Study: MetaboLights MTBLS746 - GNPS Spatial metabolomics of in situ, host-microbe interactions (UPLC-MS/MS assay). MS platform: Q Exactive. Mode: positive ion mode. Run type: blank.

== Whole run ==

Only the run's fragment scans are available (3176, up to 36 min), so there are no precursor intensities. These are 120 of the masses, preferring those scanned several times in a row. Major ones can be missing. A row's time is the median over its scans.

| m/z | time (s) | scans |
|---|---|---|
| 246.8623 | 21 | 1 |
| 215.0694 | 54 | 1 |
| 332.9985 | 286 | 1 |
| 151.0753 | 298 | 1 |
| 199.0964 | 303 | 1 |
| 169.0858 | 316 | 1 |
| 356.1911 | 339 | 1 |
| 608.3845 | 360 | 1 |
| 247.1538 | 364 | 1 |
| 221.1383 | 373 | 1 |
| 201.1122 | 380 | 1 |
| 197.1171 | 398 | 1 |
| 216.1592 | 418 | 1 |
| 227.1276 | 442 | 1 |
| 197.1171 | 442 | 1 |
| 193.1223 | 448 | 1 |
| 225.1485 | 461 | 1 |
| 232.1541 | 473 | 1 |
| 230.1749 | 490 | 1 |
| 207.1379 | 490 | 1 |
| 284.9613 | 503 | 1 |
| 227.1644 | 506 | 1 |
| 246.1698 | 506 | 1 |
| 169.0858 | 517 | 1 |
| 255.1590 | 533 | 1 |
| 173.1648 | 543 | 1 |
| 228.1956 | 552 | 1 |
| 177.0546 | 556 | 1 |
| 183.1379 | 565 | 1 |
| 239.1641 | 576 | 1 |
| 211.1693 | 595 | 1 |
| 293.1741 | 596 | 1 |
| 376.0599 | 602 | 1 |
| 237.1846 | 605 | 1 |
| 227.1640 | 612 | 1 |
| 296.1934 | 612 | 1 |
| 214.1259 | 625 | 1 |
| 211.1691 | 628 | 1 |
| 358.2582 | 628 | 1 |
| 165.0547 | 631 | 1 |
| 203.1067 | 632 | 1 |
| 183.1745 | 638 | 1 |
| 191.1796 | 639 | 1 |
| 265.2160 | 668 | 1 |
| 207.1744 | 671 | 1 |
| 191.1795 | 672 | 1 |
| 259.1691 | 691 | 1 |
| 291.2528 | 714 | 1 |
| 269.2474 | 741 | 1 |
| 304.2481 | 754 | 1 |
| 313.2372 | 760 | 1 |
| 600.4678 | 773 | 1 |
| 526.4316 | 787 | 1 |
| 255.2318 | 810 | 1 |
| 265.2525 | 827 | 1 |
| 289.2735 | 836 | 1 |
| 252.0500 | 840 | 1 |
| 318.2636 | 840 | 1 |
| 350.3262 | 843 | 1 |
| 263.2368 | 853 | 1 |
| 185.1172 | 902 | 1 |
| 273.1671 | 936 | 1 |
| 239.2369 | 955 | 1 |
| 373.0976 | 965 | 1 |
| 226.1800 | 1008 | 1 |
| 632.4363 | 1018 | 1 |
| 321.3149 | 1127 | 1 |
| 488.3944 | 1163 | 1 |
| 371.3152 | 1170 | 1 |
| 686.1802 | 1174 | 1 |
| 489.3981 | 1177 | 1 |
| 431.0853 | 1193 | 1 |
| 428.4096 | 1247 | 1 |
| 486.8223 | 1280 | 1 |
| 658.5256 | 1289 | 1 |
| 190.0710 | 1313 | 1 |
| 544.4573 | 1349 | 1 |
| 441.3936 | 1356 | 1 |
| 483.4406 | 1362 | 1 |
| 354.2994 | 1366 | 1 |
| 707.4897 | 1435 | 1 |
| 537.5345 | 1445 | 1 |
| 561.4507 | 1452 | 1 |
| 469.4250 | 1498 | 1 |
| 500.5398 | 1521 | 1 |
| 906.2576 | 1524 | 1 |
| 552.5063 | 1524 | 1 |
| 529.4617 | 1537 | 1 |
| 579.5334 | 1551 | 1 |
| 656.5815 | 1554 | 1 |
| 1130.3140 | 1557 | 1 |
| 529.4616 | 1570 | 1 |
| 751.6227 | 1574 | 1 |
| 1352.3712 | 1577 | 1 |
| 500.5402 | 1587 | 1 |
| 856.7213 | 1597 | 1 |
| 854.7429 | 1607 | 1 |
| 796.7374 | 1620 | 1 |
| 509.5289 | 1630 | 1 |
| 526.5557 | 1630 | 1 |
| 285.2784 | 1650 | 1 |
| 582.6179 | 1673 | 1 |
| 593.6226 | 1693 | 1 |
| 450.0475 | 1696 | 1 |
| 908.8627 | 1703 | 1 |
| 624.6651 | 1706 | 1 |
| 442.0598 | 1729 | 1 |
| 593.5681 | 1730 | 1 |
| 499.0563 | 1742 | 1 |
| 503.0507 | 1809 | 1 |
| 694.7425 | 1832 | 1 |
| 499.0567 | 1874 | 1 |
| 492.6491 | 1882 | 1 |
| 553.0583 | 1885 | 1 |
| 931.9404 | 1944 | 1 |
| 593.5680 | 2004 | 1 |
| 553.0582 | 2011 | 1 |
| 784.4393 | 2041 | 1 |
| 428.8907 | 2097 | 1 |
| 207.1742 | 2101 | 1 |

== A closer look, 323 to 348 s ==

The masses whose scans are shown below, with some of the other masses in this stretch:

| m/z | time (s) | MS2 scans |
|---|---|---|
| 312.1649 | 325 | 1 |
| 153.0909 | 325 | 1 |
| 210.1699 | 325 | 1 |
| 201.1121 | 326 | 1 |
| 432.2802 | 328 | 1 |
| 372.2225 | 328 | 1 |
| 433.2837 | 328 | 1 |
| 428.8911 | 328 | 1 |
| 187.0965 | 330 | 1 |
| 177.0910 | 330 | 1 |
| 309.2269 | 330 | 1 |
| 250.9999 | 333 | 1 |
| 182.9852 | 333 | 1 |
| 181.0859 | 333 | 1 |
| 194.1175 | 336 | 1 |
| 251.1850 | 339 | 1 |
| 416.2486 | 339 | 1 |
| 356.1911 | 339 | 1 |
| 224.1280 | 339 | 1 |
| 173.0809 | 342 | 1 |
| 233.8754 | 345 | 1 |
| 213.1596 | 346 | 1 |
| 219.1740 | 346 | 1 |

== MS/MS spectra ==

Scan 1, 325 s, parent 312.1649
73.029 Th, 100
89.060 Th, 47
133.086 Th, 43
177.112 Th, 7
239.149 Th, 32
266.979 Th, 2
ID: Ion formula C12H26NO8+; adduct and structure open. Estimated probability 0.97. Likely class: Carboxylic acids and derivatives.
Peaks: 73.029 C3H5O2+ | 89.060 C4H9O2+ | 133.086 C6H13O3+ | 177.112 C8H17O4+ | 239.149 C10H23O6+ (C2H3NO2 lost)

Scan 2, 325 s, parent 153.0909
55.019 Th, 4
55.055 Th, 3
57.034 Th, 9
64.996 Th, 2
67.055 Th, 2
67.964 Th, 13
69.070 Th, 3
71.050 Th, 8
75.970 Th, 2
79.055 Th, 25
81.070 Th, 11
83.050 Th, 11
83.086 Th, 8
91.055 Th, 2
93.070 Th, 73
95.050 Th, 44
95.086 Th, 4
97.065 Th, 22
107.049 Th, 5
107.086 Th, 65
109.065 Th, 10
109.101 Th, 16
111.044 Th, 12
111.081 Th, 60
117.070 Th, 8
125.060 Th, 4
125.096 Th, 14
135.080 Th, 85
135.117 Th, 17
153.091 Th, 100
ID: Ion formula C9H13O2+; adduct and structure open. Estimated probability 1.00.
Peaks: 55.019 C3H3O+ (C6H10O lost) | 57.034 C3H5O+ (C6H8O lost) | 71.050 C4H7O+ (C5H6O lost) | 79.055 C6H7+ (C3H6O2 lost) | 81.070 C6H9+ (C3H4O2 lost) | 83.050 C5H7O+ (C4H6O lost) | 83.086 C6H11+ (C3H2O2 lost) | 93.070 C7H9+ (C2H4O2 lost) | 95.050 C6H7O+ (C3H6O lost) | 95.086 C7H11+ (C2H2O2 lost) | 97.065 C6H9O+ (C3H4O lost) | 107.049 C7H7O+ (C2H6O lost) | 107.086 C8H11+ (CH2O2 lost) | 109.065 C7H9O+ (C2H4O lost) | 109.101 C8H13+ (CO2 lost) | 111.044 C6H7O2+ (C3H6 lost) | 111.081 C7H11O+ (C2H2O lost) | 117.070 C9H9+ (2 H2O lost) | 125.060 C7H9O2+ (C2H4 lost) | 125.096 C8H13O+ (CO lost) | 135.080 C9H11O+ (H2O lost) | 153.091 C9H13O2+ (precursor)

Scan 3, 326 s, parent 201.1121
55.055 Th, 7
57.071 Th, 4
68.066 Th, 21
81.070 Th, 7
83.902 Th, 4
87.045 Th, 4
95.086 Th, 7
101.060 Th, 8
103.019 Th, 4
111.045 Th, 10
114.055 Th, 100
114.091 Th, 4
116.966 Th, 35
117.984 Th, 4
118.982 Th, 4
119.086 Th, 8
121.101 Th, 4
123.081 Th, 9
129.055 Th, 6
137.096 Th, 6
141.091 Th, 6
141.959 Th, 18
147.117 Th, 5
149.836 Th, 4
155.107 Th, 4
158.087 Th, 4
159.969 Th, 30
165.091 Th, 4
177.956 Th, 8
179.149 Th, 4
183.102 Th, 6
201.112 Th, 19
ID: Tentative composition C10H17O4+. Another ion of the same compound would help confirm this. Much of the strong signal is not assigned to this ion.

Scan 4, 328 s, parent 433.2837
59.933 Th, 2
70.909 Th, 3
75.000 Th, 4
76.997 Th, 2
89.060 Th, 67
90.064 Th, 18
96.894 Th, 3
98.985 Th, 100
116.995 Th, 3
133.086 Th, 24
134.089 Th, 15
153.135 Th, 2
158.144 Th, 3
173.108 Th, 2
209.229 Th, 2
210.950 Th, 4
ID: Ion formula C18H42NO10+; adduct and structure open. The selected precursor is its M+1 isotope peak.

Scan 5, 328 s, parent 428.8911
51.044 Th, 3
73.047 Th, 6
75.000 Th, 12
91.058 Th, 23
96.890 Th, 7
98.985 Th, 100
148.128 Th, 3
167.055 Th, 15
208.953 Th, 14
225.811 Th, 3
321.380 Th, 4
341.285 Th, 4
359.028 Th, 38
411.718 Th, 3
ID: Ion formula C9H16Cl6O4P+; adduct and structure open.

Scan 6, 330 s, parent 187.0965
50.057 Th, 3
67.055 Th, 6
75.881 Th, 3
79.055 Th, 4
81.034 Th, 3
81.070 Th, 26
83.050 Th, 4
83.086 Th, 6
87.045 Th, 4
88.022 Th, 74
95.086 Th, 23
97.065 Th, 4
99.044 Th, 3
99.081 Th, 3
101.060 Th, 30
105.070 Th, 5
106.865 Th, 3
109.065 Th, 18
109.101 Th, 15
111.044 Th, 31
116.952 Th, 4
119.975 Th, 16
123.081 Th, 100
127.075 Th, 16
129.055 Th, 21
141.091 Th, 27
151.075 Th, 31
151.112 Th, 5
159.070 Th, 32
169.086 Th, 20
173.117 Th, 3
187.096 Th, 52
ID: C9H15O4+; most likely C9H14O4 as [M+H]+. No structure assigned. Estimated probability 0.82.
Peaks: 67.055 C5H7+ | 81.070 C6H9+ | 83.086 C6H11+ | 87.045 C4H7O2+ | 95.086 C7H11+ (C2H4O4 lost) | 101.060 C5H9O2+ (C4H6O2 lost) | 105.070 C8H9+ | 109.065 C7H9O+ (C2H6O3 lost) | 109.101 C8H13+ (CH2O4 lost) | 111.044 C6H7O2+ (C3H8O2 lost) | 123.081 C8H11O+ (CH2O2 + H2O lost) | 127.075 C7H11O2+ (C2H4O2 lost) | 129.055 C6H9O3+ (C3H6O lost) | 141.091 C8H13O2+ (CH2O2 lost) | 151.075 C9H11O2+ (2 H2O lost) | 169.086 C9H13O3+ (H2O lost) | 187.096 C9H15O4+ (precursor)

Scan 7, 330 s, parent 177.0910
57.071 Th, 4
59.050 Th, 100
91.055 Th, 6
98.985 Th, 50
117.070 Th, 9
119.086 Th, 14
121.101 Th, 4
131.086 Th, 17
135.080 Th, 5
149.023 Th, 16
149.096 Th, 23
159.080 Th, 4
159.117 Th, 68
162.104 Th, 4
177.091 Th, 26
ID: Ion formula C11H13O2+; adduct and structure open. Estimated probability 1.00.
Candidates for C11H12O2 [M+H]+, with the chance of each: 19% Cinnamyl acetate, CC(=O)OCC=Cc1ccccc1 | 81% something else
Peaks: 57.071 C4H9+ | 59.050 C3H7O+ | 91.055 C7H7+ (C4H6O2 lost) | 117.070 C9H9+ (C2H4O2 lost) | 119.086 C9H11+ (C2H2O2 lost) | 121.101 C9H13+ (C2O2 lost) | 131.086 C10H11+ (CH2O2 lost) | 135.080 C9H11O+ (C2H2O lost) | 149.096 C10H13O+ (CO lost) | 177.091 C11H13O2+ (precursor)

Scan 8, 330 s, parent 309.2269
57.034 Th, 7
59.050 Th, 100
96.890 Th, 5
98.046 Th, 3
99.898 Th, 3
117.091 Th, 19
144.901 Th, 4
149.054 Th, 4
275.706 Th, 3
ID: C15H33O6+; most likely C15H32O6 as [M+H]+. No structure assigned. Estimated probability 0.99. Likely class: Organooxygen compounds.
Candidates for C15H32O6 [M+H]+, with the chance of each: 28% PPG (5), CC(O)COC(C)COC(C)COC(C)COC(C)CO | 8% CC(O)COCC(C)OC(C)COCC(C)OC(C)CO | 4% CC(O)COC(C)COCC(C)OCC(C)OCC(C)O | 3% OCCCOCCCOCCCOCCCOCCCO | 57% something else
Peaks: 57.034 C3H5O+ | 59.050 C3H7O+ | 117.091 C6H13O2+

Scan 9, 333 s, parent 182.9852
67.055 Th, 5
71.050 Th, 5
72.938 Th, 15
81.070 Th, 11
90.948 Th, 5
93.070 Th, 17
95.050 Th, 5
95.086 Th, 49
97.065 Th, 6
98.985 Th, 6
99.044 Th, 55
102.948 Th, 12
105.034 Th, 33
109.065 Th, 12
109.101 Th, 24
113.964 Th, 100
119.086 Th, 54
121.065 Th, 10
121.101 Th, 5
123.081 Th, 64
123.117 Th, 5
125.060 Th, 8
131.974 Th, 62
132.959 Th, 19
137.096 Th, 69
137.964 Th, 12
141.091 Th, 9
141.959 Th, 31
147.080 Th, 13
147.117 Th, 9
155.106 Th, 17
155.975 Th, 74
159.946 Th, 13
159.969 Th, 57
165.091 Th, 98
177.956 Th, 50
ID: Mass differences fit HCN to 155.975, CH3NO to 137.964.

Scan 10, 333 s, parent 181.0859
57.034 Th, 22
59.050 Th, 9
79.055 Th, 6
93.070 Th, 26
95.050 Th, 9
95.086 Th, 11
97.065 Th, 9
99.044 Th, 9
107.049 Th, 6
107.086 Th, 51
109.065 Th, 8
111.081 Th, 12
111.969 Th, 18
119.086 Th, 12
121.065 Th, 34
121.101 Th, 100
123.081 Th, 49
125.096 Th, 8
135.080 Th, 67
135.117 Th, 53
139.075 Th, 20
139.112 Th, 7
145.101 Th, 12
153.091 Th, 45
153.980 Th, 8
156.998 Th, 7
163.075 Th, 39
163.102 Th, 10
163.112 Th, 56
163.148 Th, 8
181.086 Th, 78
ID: Ion formula C10H13O3+; adduct and structure open. Estimated probability 1.00.
Peaks: 57.034 C3H5O+ | 59.050 C3H7O+ | 79.055 C6H7+ | 93.070 C7H9+ (C3H4O3 lost) | 95.050 C6H7O+ (C4H6O2 lost) | 95.086 C7H11+ (C3H2O3 lost) | 97.065 C6H9O+ (C4H4O2 lost) | 99.044 C5H7O2+ (C5H6O lost) | 107.049 C7H7O+ (C3H6O2 lost) | 107.086 C8H11+ (C2H2O3 lost) | 109.065 C7H9O+ (C3H4O2 lost) | 111.081 C7H11O+ (C3H2O2 lost) | 119.086 C9H11+ (CH2O3 lost) | 121.065 C8H9O+ (C2H4O2 lost) | 123.081 C8H11O+ (C2H2O2 lost) | 125.096 C8H13O+ (C2O2 lost) | 135.080 C9H11O+ (CH2O2 lost) | 139.075 C8H11O2+ (C2H2O lost) | 153.091 C9H13O2+ (CO lost) | 163.075 C10H11O2+ (H2O lost) | 181.086 C10H13O3+ (precursor)

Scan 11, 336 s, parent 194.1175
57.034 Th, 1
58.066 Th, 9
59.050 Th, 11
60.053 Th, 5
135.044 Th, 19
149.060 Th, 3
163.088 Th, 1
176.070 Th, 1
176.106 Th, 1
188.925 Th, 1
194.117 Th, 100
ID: Ion formula C11H16NO2+; adduct and structure open. Estimated probability 1.00.
Candidates for C11H16NO2 [M]+, with the chance of each: 33% (4-carboxyphenyl)methyl-trimethylazanium, C[N+](C)(C)Cc1ccc(C(=O)O)cc1 | 67% something else
Peaks: 57.034 C3H5O+ | 58.066 C3H8N+ | 59.050 C3H7O+ | 135.044 C8H7O2+ (C3H9N lost) | 149.060 C9H9O2+ (C2H7N lost) | 194.117 C11H16NO2+ (precursor)

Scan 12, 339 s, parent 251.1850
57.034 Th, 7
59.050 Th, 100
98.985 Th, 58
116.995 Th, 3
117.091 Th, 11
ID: C12H27O5+; most likely C12H26O5 as [M+H]+. No structure assigned. Estimated probability 0.96.
Candidates for C12H26O5 [M+H]+, with the chance of each: 46% Tetrapropylene glycol, CC(O)COC(C)COC(C)COC(C)CO | 10% 3-[3-[3-(3-hydroxypropoxy)propoxy]propoxy]propan-1-ol, OCCCOCCCOCCCOCCCO | 6% CC(O)COCC(C)OC(C)COCC(C)O | 6% CC(O)COC(C)COCC(C)OCC(C)O | 6% 1-[2-[2-(2-hydroxypropoxy)propoxy]propoxy]propan-2-ol, CC(O)COCC(C)OCC(C)OCC(C)O | 26% something else
Peaks: 57.034 C3H5O+ | 59.050 C3H7O+ | 117.091 C6H13O2+

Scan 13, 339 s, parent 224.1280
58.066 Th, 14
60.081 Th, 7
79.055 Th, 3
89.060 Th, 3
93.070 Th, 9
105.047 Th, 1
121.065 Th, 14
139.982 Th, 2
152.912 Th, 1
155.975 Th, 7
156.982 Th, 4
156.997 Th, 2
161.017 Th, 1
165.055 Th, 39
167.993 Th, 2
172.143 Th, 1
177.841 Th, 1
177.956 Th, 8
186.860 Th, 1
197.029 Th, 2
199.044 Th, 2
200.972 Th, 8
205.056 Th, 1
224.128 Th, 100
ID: Ion formula C12H18NO3+; adduct and structure open. Estimated probability 1.00.
Peaks: 58.066 C3H8N+ | 60.081 C3H10N+ | 79.055 C6H7+ | 93.070 C7H9+ | 121.065 C8H9O+ | 165.055 C9H9O3+ (C3H9N lost) | 224.128 C12H18NO3+ (precursor)

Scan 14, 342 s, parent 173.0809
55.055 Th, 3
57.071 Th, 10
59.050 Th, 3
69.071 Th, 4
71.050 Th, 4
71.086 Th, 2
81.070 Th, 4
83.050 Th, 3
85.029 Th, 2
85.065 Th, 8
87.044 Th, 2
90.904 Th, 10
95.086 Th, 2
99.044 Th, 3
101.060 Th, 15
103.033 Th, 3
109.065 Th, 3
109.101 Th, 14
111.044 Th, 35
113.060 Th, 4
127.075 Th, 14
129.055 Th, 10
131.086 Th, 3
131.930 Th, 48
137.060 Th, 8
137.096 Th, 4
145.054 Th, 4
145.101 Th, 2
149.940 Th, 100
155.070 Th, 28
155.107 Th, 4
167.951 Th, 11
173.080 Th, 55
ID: Mass differences fit H2O to 155.070, CH2O2 to 127.075. Low-mass fragments fit 127.075 C7H11O2+, 111.044 C6H7O2+, 101.060 C5H9O2+, 85.065 C5H9O+, 57.071 C4H9+.

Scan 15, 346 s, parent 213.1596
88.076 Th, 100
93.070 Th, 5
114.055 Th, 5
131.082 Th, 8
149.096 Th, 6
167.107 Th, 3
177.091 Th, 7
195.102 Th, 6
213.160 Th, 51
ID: Tentatively N-cyclohexylmorpholine-4-carboxamide, O=C(NC1CCCCC1)N1CCOCC1 or a related isomer (C11H20N2O2, [M+H]+). Estimated probability 0.52.
Candidates for C11H20N2O2 [M+H]+, with the chance of each: 30% N-cyclohexylmorpholine-4-carboxamide, O=C(NC1CCCCC1)N1CCOCC1 | 70% something else
Peaks: 88.076 C4H10NO+ | 93.070 C7H9+ | 114.055 C5H8NO2+ (C6H13N lost) | 131.082 C5H11N2O2+ (C6H10 lost) | 149.096 C10H13O+ | 213.160 C11H21N2O2+ (precursor)

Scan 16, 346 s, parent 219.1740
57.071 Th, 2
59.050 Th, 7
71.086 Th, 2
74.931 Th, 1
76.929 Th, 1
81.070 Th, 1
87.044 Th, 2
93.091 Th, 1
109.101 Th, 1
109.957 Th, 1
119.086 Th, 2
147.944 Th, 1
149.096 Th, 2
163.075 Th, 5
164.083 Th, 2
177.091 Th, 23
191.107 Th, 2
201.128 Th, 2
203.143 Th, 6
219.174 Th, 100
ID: Tentative composition C15H23O+.

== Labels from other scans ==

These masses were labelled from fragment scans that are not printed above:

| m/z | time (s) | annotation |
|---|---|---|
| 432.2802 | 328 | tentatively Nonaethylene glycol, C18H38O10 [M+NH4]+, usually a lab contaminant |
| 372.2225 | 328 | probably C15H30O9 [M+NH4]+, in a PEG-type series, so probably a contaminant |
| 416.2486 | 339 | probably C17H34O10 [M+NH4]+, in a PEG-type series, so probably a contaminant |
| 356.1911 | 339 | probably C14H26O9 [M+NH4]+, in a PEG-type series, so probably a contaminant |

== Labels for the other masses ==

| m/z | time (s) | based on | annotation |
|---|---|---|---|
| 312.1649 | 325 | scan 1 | C12H26NO8+, in a PEG-type series, so probably a contaminant |
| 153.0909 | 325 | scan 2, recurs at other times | C9H13O2+ (perhaps background, or a peak's tail) |
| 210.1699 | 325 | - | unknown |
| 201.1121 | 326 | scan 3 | tentatively C10H17O4+ (the spectrum may be mixed) |
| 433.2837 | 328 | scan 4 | perhaps an isotope peak of C18H42NO10+ |
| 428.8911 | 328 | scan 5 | probably C9H16Cl6O4P+ |
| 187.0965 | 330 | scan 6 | probably C9H14O4 [M+H]+ |
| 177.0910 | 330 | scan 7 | C11H13O2+ |
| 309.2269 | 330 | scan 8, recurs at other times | probably C15H32O6 [M+H]+ (perhaps background, or a peak's tail) |
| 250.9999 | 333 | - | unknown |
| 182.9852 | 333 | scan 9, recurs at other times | unknown (perhaps background, or a peak's tail) |
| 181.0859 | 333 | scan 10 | C10H13O3+ |
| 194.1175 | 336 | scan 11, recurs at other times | C11H16NO2+ (perhaps background, or a peak's tail) |
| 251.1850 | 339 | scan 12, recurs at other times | probably C12H26O5 [M+H]+ (perhaps background, or a peak's tail) |
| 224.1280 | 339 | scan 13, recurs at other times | C12H18NO3+ (perhaps background, or a peak's tail) |
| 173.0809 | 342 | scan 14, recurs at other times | unknown (perhaps background, or a peak's tail) |
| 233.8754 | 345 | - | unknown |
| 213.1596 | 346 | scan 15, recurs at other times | tentatively N-cyclohexylmorpholine-4-carboxamide or an isomer, C11H20N2O2 [M+H]+, usually a lab contaminant (perhaps background, or a peak's tail) |
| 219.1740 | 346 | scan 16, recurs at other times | tentatively C15H23O+ (perhaps background, or a peak's tail) |